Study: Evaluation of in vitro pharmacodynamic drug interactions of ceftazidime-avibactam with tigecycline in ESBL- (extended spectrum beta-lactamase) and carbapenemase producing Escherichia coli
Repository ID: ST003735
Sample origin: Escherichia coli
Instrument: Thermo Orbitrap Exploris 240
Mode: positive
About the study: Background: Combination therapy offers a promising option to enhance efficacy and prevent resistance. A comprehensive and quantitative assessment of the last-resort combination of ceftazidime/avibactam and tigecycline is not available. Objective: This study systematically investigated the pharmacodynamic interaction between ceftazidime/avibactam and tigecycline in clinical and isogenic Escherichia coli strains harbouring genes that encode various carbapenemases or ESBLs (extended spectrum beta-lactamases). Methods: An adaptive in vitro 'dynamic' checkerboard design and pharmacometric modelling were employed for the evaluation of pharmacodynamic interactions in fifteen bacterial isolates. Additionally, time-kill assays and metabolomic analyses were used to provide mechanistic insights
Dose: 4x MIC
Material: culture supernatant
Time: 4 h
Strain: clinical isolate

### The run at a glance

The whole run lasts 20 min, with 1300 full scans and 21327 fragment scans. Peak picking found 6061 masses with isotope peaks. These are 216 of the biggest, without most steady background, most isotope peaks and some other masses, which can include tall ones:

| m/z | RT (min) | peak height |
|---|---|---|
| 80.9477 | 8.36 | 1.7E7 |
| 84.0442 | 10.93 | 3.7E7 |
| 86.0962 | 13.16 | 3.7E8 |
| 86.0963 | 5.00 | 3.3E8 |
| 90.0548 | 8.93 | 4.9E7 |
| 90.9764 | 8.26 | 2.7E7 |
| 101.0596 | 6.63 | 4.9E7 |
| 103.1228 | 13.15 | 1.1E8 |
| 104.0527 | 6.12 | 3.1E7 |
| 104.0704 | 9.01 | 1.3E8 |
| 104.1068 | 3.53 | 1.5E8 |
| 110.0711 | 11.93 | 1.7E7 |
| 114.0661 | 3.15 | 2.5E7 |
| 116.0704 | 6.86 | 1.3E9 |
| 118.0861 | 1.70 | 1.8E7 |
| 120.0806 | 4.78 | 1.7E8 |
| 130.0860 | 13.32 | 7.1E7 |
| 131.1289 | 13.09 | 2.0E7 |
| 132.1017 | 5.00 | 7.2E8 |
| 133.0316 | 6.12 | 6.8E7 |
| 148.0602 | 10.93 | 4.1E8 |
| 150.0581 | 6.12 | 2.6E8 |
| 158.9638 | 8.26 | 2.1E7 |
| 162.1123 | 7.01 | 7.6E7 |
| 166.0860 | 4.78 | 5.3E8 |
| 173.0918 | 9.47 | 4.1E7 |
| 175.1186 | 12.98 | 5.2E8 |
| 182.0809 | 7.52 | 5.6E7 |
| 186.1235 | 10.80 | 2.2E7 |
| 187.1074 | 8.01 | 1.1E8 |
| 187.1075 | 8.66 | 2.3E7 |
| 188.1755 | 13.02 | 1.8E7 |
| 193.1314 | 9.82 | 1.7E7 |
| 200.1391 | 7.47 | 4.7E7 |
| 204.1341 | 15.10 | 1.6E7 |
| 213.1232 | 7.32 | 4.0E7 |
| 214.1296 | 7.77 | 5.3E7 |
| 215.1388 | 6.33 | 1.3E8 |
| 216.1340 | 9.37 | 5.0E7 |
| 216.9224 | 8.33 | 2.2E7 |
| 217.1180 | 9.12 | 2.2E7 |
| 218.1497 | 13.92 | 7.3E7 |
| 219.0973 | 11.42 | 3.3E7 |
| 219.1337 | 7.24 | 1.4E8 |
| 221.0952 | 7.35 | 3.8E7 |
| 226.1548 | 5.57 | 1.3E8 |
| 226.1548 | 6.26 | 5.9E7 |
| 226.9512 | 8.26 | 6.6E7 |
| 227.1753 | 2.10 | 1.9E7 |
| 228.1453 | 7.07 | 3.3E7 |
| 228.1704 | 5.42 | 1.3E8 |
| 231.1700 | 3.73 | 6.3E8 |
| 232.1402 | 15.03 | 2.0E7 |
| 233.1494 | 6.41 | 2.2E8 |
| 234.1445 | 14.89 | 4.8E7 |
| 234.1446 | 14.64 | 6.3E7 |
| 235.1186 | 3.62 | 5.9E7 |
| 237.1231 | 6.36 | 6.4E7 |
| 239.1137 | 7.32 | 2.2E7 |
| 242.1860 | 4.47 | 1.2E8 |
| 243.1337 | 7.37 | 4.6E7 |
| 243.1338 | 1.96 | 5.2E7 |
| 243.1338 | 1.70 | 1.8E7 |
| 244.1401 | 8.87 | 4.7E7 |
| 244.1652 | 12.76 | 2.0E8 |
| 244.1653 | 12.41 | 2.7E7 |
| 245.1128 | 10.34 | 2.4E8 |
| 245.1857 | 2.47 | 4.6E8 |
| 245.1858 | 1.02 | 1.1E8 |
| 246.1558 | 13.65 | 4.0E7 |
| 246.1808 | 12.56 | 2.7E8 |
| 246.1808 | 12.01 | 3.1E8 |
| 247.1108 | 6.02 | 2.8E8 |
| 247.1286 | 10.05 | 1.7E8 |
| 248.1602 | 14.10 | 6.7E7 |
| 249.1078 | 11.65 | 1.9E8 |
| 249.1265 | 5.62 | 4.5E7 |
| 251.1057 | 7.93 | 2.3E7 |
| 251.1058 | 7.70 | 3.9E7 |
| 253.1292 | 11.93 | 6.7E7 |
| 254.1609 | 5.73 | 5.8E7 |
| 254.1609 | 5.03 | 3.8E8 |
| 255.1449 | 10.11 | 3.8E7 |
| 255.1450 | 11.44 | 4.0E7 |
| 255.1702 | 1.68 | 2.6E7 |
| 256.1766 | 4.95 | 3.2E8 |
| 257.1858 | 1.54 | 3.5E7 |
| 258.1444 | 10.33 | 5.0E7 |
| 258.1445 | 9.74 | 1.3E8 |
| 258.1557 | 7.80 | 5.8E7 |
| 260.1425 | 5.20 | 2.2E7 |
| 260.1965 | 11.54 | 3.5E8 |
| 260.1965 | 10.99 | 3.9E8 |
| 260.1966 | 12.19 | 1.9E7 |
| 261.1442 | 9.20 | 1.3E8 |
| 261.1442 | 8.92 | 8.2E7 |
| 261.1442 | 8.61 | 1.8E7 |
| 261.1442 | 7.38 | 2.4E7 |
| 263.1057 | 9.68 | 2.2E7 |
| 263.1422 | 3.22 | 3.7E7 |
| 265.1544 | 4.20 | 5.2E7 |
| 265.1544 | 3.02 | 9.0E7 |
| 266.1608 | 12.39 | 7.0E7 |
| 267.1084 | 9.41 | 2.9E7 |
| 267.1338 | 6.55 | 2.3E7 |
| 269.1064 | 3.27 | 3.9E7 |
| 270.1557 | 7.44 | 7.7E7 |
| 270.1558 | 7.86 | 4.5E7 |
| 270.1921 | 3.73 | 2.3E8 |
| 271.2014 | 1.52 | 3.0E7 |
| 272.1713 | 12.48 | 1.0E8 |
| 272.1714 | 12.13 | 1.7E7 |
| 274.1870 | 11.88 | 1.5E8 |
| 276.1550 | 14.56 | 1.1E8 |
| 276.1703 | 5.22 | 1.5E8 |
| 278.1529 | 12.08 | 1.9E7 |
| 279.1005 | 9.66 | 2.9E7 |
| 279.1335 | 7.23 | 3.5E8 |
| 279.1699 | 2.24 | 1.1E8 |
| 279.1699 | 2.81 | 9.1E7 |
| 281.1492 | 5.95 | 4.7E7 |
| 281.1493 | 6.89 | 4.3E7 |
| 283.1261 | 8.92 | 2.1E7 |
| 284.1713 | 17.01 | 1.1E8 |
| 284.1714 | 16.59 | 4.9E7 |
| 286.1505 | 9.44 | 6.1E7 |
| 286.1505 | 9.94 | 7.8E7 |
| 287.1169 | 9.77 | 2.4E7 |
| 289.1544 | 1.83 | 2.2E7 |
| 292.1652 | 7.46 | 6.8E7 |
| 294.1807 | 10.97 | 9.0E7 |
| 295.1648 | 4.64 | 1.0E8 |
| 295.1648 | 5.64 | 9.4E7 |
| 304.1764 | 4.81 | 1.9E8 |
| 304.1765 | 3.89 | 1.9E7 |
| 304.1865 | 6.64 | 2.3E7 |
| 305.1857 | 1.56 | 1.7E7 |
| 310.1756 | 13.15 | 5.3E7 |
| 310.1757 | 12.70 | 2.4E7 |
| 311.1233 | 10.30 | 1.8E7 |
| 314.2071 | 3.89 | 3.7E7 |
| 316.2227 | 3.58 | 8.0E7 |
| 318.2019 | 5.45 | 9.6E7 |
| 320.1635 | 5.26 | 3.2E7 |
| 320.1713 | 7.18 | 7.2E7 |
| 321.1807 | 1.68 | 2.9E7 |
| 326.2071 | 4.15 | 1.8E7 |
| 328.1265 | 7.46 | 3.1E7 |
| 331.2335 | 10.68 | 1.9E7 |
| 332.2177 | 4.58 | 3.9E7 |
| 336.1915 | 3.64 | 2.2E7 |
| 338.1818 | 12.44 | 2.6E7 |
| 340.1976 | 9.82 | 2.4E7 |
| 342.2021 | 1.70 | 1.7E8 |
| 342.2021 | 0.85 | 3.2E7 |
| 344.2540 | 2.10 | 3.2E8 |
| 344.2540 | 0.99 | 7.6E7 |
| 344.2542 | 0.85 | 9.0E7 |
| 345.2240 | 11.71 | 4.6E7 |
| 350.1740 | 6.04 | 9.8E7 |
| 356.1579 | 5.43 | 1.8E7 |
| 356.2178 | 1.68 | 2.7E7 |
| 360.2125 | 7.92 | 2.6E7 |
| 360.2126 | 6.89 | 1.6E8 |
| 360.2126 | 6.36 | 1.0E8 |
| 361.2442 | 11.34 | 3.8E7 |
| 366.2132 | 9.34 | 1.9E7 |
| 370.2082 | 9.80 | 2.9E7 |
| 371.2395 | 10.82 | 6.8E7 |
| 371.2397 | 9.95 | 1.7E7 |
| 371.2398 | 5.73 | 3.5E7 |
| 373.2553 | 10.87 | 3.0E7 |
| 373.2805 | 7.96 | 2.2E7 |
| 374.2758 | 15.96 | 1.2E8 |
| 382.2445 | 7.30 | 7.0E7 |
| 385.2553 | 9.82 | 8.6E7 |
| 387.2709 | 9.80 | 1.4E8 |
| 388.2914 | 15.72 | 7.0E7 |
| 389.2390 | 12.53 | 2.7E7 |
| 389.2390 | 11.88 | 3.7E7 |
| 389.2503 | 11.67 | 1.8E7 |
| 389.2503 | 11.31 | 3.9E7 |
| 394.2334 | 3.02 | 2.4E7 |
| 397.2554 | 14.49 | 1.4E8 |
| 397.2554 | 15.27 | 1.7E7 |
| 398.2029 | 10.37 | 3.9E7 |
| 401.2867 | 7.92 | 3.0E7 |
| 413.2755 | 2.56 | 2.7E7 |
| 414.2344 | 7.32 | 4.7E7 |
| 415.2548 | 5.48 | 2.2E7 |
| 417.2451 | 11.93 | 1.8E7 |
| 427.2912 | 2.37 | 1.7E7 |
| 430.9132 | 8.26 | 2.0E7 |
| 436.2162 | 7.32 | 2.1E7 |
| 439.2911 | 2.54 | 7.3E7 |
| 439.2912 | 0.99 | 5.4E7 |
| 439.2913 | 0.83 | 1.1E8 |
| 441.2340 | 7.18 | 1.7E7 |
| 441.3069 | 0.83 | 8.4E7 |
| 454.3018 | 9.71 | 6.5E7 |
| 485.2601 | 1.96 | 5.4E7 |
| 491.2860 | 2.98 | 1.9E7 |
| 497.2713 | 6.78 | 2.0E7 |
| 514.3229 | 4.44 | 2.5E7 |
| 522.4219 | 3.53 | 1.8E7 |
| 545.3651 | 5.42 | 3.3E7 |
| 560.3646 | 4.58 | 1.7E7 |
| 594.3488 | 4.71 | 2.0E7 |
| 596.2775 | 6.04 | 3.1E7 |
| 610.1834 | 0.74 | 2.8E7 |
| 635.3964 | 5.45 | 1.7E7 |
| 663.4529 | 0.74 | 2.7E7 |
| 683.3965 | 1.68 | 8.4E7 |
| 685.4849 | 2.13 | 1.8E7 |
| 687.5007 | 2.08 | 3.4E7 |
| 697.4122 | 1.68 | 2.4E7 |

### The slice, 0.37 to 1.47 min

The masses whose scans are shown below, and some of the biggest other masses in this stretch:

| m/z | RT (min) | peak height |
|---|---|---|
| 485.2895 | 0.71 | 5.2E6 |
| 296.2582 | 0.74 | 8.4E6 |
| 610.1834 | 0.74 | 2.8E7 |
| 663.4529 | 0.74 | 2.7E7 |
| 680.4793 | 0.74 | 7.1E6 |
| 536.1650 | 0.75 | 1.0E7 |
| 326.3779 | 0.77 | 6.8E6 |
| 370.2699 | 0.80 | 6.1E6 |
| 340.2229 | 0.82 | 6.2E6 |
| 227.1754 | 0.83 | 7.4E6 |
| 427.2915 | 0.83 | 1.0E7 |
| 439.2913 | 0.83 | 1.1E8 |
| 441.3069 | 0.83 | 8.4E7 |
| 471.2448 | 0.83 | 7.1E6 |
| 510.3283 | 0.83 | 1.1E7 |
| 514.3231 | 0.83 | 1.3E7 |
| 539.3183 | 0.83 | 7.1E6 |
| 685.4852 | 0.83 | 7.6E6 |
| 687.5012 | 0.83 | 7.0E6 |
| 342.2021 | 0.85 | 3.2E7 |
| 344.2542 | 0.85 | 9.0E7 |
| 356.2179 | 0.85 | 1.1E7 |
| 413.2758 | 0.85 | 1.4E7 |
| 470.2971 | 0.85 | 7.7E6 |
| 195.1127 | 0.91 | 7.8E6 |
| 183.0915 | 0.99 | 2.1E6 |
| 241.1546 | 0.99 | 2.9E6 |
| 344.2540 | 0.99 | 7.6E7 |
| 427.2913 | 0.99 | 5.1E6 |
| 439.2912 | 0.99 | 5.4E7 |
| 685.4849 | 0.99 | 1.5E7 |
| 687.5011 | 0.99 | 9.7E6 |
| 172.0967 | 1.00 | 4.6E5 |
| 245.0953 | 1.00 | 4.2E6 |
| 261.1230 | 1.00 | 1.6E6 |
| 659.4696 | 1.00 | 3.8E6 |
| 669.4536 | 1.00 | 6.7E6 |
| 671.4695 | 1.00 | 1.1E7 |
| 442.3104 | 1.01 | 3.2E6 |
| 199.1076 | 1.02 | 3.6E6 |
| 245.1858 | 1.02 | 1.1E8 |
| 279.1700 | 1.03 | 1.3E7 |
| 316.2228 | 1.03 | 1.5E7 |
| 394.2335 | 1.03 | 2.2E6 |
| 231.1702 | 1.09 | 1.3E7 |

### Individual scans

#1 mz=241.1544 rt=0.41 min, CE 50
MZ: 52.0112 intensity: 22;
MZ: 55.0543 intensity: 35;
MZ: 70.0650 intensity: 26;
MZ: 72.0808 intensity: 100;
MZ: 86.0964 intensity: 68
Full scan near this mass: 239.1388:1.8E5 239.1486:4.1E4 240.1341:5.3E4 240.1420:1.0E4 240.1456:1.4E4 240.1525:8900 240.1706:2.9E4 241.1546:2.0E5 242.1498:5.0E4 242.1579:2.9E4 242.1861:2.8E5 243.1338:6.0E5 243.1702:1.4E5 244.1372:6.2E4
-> Likely formula C12H20N2O3 ([M+H]+, ion C12H21N2O3+).
Fragment ions:
  m/z 86.0964 C5H12N+
  m/z 72.0808 C4H10N+
  m/z 70.0650 C4H8N+
  m/z 55.0543 C4H7+

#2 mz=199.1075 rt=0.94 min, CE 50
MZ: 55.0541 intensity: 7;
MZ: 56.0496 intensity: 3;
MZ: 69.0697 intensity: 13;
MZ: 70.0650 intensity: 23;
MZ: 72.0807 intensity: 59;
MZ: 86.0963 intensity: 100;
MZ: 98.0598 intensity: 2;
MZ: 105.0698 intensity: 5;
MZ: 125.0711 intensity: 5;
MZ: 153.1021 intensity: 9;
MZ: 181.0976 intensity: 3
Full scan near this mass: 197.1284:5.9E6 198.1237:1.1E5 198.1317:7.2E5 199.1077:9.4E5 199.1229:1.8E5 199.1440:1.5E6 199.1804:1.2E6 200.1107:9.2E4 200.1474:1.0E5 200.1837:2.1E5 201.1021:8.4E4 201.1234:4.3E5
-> Likely formula C9H14N2O3 ([M+H]+, ion C9H15N2O3+). The spectrum may be mixed.
Fragment ions:
  m/z 153.1021 C8H13N2O+ loss of CH2O2
  m/z 125.0711 C6H9N2O+ loss of C3H6O2
  m/z 105.0698 C8H9+ loss of CH6N2O3
  m/z 86.0963 C5H12N+
  m/z 72.0807 C4H10N+
  m/z 70.0650 C4H8N+
  m/z 69.0697 C5H9+
  m/z 55.0541 C4H7+

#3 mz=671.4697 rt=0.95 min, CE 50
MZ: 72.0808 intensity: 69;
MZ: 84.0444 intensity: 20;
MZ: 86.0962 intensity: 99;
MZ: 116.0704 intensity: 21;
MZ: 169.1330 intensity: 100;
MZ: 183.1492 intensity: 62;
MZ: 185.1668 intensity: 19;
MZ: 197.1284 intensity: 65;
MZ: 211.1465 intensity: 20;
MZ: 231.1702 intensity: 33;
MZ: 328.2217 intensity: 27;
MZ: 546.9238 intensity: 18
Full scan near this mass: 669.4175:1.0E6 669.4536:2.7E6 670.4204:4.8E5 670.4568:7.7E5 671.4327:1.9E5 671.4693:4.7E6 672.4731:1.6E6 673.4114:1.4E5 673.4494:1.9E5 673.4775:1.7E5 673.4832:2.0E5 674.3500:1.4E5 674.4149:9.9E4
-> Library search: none. Tentative formulas, best first: C33H63N6O8+ 0.45. Fragments with one fitting formula: 169.1330 C9H17N2O+, 116.0704 C5H10NO2+, 86.0962 C5H12N+, 84.0444 C4H6NO+, 72.0808 C4H10N+.

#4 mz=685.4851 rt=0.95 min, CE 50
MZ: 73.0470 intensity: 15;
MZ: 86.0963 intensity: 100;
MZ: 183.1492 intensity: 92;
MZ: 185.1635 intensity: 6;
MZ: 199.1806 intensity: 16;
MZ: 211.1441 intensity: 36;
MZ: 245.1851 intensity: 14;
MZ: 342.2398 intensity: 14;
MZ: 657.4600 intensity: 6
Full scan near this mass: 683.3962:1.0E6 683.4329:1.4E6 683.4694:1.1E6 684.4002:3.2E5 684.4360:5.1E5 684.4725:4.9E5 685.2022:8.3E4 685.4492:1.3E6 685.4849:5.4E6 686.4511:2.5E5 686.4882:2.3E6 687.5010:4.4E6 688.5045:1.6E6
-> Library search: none. No formula scored well. Fragments with one fitting formula: 86.0963 C5H12N+.

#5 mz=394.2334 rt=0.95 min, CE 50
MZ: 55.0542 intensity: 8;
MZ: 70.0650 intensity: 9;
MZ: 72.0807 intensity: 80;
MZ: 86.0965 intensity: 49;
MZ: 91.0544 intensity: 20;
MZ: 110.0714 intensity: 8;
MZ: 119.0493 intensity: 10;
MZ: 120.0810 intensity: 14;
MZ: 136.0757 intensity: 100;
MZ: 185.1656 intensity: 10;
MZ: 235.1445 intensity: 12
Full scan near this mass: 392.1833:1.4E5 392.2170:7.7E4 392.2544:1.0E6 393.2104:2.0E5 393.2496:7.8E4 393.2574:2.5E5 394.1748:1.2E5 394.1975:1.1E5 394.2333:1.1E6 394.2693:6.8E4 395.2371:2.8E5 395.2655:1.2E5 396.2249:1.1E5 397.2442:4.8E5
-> [M+H]+ of C20H31N3O5; a weak lead is Tyr-Val-Leu, CC(C)CC(NC(=O)C(NC(=O)C(N)Cc1ccc(O)cc1)C(C)C)C(=O)O or something close to it.
Fragment ions:
  m/z 235.1445 C13H19N2O2+
  m/z 185.1656 C10H21N2O+
  m/z 136.0757 C8H10NO+
  m/z 120.0810 C8H10N+
  m/z 119.0493 C8H7O+
  m/z 110.0714 C5H8N3+
  m/z 91.0544 C7H7+
  m/z 86.0965 C5H12N+
  m/z 72.0807 C4H10N+
  m/z 70.0650 C4H8N+
  m/z 55.0542 C4H7+
Candidates for C20H31N3O5 [M+H]+, with the chance of each:
  Tyr-Val-Leu, CC(C)CC(NC(=O)C(NC(=O)C(N)Cc1ccc(O)cc1)C(C)C)C(=O)O (25%)
  Tyr-Val-Ile, CCC(C)C(NC(=O)C(NC(=O)C(N)Cc1ccc(O)cc1)C(C)C)C(=O)O (7%)
  something else (68%)

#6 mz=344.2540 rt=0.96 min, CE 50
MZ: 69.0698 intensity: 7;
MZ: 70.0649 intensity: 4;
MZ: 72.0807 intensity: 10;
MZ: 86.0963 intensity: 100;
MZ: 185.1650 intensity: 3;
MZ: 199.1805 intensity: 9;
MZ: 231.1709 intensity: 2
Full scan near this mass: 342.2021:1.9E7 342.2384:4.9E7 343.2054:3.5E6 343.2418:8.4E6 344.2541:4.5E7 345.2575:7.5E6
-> Likely formula C17H33N3O4 ([M+H]+, ion C17H34N3O4+).
Fragment ions:
  m/z 199.1805 C11H23N2O+
  m/z 86.0963 C5H12N+
  m/z 72.0807 C4H10N+
  m/z 70.0649 C4H8N+
  m/z 69.0698 C5H9+
Candidates for C17H33N3O4 [M+H]+, with the chance of each:
  Ile-Ile-Val, CCC(C)C(N)C(=O)NC(C(=O)NC(C(=O)O)C(C)C)C(C)CC (18%)
  Leu-Ile-Val, CCC(C)C(NC(=O)C(N)CC(C)C)C(=O)NC(C(=O)O)C(C)C (7%)
  Ile-Leu-Val, CCC(C)C(N)C(=O)NC(CC(C)C)C(=O)NC(C(=O)O)C(C)C (7%)
  Leu-Leu-Val, CC(C)CC(N)C(=O)NC(CC(C)C)C(=O)NC(C(=O)O)C(C)C (5%)
  something else (63%)

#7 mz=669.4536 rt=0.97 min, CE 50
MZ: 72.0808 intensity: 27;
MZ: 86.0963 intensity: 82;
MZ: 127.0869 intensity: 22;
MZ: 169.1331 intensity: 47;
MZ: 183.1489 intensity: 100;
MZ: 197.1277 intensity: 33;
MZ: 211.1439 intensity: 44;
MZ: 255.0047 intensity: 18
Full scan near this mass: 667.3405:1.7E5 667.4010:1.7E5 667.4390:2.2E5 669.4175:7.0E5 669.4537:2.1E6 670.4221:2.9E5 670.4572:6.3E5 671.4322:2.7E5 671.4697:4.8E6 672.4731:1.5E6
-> Best ion formula, uncertain: C33H61N6O8+.
Fragment ions:
  m/z 211.1439 C11H19N2O2+
  m/z 197.1277 C10H17N2O2+
  m/z 183.1489 C10H19N2O+
  m/z 169.1331 C9H17N2O+
  m/z 127.0869 C6H11N2O+
  m/z 86.0963 C5H12N+
  m/z 72.0808 C4H10N+

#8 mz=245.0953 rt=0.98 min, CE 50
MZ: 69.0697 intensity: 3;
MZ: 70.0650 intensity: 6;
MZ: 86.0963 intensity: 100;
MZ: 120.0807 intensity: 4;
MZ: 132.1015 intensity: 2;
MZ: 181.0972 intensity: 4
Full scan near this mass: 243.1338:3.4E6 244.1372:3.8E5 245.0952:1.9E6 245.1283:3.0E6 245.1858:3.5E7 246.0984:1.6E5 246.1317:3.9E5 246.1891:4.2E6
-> Likely formula C10H16N2O3S ([M+H]+, ion C10H17N2O3S+). The spectrum may be mixed.
Fragment ions:
  m/z 181.0972 C9H13N2O2+ loss of CH4OS
  m/z 86.0963 C5H12N+
  m/z 70.0650 C4H8N+
Candidates for C10H16N2O3S [M+H]+, with the chance of each:
  Cyclo(L-Pro-OMet), C[S+]([O-])CCC1NC(=O)C2CCCN2C1=O (15%)
  something else (85%)

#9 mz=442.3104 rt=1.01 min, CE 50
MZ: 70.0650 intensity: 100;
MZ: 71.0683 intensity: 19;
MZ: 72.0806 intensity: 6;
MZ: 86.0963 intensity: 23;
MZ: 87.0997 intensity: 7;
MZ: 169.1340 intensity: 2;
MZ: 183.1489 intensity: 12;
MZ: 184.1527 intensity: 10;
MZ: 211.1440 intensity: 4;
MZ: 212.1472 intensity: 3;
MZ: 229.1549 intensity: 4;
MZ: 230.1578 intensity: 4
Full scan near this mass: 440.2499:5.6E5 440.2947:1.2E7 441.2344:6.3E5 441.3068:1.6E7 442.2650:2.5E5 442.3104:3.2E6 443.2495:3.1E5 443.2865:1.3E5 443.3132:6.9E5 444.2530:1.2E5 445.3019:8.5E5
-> Likely formula C22H40N4O5 ([M+H]+, ion C22H41N4O5+). What was isolated is the M+1 isotope of that ion.

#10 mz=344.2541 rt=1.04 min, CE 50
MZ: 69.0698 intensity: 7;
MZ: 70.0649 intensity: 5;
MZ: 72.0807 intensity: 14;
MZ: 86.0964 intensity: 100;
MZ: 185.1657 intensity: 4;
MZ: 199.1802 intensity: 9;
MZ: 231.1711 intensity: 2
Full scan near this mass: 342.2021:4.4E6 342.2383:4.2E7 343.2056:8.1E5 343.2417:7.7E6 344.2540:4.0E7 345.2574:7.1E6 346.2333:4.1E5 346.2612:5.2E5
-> Likely formula C17H33N3O4 ([M+H]+, ion C17H34N3O4+).
Fragment ions:
  m/z 199.1802 C11H23N2O+
  m/z 185.1657 C10H21N2O+
  m/z 86.0964 C5H12N+
  m/z 72.0807 C4H10N+
  m/z 70.0649 C4H8N+
  m/z 69.0698 C5H9+
Candidates for C17H33N3O4 [M+H]+, with the chance of each:
  Ile-Ile-Val, CCC(C)C(N)C(=O)NC(C(=O)NC(C(=O)O)C(C)C)C(C)CC (18%)
  Leu-Ile-Val, CCC(C)C(NC(=O)C(N)CC(C)C)C(=O)NC(C(=O)O)C(C)C (7%)
  Ile-Leu-Val, CCC(C)C(N)C(=O)NC(CC(C)C)C(=O)NC(C(=O)O)C(C)C (7%)
  Leu-Leu-Val, CC(C)CC(N)C(=O)NC(CC(C)C)C(=O)NC(C(=O)O)C(C)C (5%)
  something else (63%)

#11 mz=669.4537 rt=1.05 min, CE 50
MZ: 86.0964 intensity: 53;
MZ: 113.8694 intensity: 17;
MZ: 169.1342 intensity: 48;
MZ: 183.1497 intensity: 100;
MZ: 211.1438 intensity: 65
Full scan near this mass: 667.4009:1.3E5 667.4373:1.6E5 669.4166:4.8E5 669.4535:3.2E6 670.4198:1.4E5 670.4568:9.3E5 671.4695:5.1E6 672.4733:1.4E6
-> Best ion formula, uncertain: C33H61N6O8+. This scan alone may not settle the call.
Fragment ions:
  m/z 211.1438 C11H19N2O2+
  m/z 183.1497 C10H19N2O+
  m/z 169.1342 C9H17N2O+
  m/z 86.0964 C5H12N+

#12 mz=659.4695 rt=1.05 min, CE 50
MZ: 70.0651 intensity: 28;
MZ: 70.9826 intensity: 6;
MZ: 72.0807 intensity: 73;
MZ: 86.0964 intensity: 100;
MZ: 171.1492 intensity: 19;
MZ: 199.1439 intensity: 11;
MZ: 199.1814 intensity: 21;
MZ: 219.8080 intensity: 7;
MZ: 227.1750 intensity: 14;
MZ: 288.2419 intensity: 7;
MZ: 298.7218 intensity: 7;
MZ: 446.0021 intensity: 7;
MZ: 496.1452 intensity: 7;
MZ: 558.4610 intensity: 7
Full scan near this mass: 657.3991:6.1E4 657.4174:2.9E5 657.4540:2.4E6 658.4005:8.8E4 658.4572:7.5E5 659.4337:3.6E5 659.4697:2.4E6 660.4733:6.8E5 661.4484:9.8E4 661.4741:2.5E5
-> Best ion formula, uncertain: C32H63N6O8+.
Fragment ions:
  m/z 227.1750 C12H23N2O2+
  m/z 199.1439 C10H19N2O2+
  m/z 171.1492 C9H19N2O+
  m/z 86.0964 C5H12N+
  m/z 72.0807 C4H10N+
  m/z 70.0651 C4H8N+
Candidates for C16H31N3O4 [2M+H]+, with the chance of each:
  Val-Leu-Val, CC(C)CC(NC(=O)C(N)C(C)C)C(=O)NC(C(=O)O)C(C)C (18%)
  Val-Val-Ile, CCC(C)C(NC(=O)C(NC(=O)C(N)C(C)C)C(C)C)C(=O)O (8%)
  Val-Ile-Val, CCC(C)C(NC(=O)C(N)C(C)C)C(=O)NC(C(=O)O)C(C)C (5%)
  Val-Val-Leu, CC(C)CC(NC(=O)C(NC(=O)C(N)C(C)C)C(C)C)C(=O)O (4%)
  something else (65%)

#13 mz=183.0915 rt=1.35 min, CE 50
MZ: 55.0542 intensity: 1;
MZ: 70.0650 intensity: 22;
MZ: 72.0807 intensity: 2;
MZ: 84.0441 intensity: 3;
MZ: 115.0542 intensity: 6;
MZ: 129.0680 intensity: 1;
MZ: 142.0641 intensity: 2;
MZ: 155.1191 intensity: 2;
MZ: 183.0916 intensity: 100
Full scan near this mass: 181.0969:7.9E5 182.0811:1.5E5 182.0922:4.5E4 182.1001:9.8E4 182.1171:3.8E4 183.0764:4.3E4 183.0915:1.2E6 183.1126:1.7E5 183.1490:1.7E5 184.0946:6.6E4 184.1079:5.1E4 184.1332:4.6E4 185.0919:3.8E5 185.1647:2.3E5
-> Ion formula C12H11N2+; adduct and structure open.

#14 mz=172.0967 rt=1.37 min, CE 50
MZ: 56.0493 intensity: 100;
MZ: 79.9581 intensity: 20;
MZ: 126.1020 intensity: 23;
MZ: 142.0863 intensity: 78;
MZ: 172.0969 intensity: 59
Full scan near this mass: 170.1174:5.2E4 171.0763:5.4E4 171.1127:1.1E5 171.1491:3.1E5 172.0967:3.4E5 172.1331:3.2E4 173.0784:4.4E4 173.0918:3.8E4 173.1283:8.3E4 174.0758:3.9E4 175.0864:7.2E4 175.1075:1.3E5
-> Likely formula C8H13NO3 ([M+H]+, ion C8H14NO3+).
Fragment ions:
  m/z 172.0969 precursor
  m/z 142.0863 C7H12NO2+ loss of CH2O
  m/z 56.0493 C3H6N+

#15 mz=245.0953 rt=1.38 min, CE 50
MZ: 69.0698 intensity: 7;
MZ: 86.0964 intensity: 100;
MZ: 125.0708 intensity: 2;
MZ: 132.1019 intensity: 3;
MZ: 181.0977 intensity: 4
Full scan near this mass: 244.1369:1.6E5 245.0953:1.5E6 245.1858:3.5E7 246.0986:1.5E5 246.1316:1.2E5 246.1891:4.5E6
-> Likely formula C10H16N2O3S ([M+H]+, ion C10H17N2O3S+). Likely class: Carboxylic acids and derivatives. The spectrum may be mixed.
Fragment ions:
  m/z 181.0977 C9H13N2O2+ loss of CH4OS
  m/z 86.0964 C5H12N+
  m/z 69.0698 C5H9+
Candidates for C10H16N2O3S [M+H]+, with the chance of each:
  Cyclo(L-Pro-OMet), C[S+]([O-])CCC1NC(=O)C2CCCN2C1=O (15%)
  something else (85%)

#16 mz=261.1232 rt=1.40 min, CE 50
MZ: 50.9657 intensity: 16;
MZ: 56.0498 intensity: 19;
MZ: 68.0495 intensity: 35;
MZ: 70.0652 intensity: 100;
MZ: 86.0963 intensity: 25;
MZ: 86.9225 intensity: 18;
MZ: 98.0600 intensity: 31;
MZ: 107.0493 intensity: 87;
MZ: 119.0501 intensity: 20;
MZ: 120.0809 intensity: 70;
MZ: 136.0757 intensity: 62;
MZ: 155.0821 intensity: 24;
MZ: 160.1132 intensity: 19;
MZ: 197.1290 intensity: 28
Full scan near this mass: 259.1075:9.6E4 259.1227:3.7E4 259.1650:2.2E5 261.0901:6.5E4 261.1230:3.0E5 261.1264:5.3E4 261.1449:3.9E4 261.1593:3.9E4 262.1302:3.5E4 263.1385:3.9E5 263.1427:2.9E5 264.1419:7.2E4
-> Likely cyclo(tyrosyl-prolyl), O=C1NC(Cc2ccc(O)cc2)C(=O)N2CCCC12 or a close isomer (C14H16N2O3, [M+H]+).
Fragment ions:
  m/z 155.0821 C7H11N2O2+
  m/z 136.0757 C8H10NO+
  m/z 120.0809 C8H10N+
  m/z 107.0493 C7H7O+
  m/z 98.0600 C5H8NO+
  m/z 86.0963 C5H12N+
  m/z 70.0652 C4H8N+
  m/z 68.0495 C4H6N+
  m/z 56.0498 C3H6N+

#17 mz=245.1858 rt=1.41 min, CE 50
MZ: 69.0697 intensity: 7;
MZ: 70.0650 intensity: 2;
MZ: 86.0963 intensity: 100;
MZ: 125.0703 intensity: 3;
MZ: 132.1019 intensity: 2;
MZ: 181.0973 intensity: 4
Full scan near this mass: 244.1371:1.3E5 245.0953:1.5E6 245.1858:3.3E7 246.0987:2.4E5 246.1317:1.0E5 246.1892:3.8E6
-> [M+H]+ of C12H24N2O3; a weak lead is H-Leu-Ile-OH, CCC(C)C(NC(=O)C(N)CC(C)C)C(=O)O or something close to it.
Fragment ions:
  m/z 86.0963 C5H12N+
  m/z 69.0697 C5H9+

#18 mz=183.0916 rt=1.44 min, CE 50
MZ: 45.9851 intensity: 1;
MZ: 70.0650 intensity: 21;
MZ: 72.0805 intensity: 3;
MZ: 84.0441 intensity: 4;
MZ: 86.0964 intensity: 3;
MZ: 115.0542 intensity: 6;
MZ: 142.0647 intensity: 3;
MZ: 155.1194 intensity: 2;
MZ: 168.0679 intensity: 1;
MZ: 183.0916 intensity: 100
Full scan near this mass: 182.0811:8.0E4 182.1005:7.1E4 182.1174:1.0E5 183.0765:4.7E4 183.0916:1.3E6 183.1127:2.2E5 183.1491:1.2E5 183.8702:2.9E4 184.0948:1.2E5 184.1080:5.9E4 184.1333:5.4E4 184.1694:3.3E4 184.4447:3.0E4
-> Ion formula C12H11N2+; adduct and structure open.

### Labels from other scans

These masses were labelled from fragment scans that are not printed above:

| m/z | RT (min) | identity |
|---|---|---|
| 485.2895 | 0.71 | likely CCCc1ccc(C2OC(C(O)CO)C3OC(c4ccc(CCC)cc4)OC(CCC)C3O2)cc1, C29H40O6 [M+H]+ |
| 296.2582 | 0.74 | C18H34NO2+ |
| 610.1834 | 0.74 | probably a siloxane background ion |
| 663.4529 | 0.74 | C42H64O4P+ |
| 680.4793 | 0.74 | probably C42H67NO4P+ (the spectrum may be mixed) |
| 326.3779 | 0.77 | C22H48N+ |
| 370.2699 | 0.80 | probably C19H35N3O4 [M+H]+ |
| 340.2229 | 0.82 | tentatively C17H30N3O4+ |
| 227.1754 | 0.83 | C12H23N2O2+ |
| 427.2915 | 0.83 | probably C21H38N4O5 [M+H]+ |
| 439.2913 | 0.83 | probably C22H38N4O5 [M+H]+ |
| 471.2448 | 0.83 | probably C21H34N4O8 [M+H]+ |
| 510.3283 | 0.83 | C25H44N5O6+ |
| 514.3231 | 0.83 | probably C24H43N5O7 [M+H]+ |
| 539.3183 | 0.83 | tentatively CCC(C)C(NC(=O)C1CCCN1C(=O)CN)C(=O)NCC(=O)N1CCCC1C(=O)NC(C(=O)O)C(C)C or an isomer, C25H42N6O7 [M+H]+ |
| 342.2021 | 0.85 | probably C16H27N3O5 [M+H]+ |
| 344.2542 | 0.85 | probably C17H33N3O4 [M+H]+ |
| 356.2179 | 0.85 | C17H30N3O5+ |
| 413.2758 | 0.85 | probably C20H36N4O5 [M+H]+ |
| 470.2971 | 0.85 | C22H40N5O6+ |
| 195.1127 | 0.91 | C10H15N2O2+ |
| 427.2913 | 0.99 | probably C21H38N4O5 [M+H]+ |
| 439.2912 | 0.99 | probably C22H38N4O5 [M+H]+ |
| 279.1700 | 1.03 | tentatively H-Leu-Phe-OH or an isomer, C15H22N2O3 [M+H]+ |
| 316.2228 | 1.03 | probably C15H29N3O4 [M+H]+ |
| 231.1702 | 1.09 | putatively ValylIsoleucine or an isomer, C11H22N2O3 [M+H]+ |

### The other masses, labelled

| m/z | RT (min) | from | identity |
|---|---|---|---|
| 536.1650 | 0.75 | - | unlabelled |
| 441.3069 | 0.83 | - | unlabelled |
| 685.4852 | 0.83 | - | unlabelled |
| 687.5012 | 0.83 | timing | probably [2M+H]+ of the molecule that gives 344.2542 (C17H33N3O4) |
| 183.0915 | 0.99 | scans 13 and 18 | probably C12H11N2+ |
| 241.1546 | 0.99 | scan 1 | probably C12H20N2O3 [M+H]+ |
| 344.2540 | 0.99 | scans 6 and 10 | probably C17H33N3O4 [M+H]+ |
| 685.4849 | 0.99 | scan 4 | unlabelled |
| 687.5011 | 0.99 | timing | probably [2M+H]+ of the molecule that gives 344.2540 (C17H33N3O4) |
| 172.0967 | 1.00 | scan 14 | probably C8H13NO3 [M+H]+ |
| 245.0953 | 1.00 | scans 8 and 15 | probably C10H16N2O3S [M+H]+ (the spectrum may be mixed) |
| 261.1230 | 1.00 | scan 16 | likely cyclo(tyrosyl-prolyl) or an isomer, C14H16N2O3 [M+H]+ |
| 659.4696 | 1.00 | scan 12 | tentatively C32H63N6O8+ |
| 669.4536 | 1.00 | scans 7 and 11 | tentatively C33H61N6O8+ |
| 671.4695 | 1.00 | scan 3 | unlabelled |
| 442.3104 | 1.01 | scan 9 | perhaps an isotope peak of C22H41N4O5+ |
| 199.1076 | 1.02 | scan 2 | probably C9H14N2O3 [M+H]+ (the spectrum may be mixed) |
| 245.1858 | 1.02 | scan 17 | tentatively H-Leu-Ile-OH or an isomer, C12H24N2O3 [M+H]+ |
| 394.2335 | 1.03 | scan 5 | tentatively Tyr-Val-Leu or an isomer, C20H31N3O5 [M+H]+ |

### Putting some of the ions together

- At 0.85 min, 2 masses probably come from one molecule, C17H33N3O4: 344.2542 [M+H]+ and 687.5012 [2M+H]+.
- At 0.99 min, 2 masses probably come from one molecule, C17H33N3O4: 344.2540 [M+H]+ and 687.5011 [2M+H]+.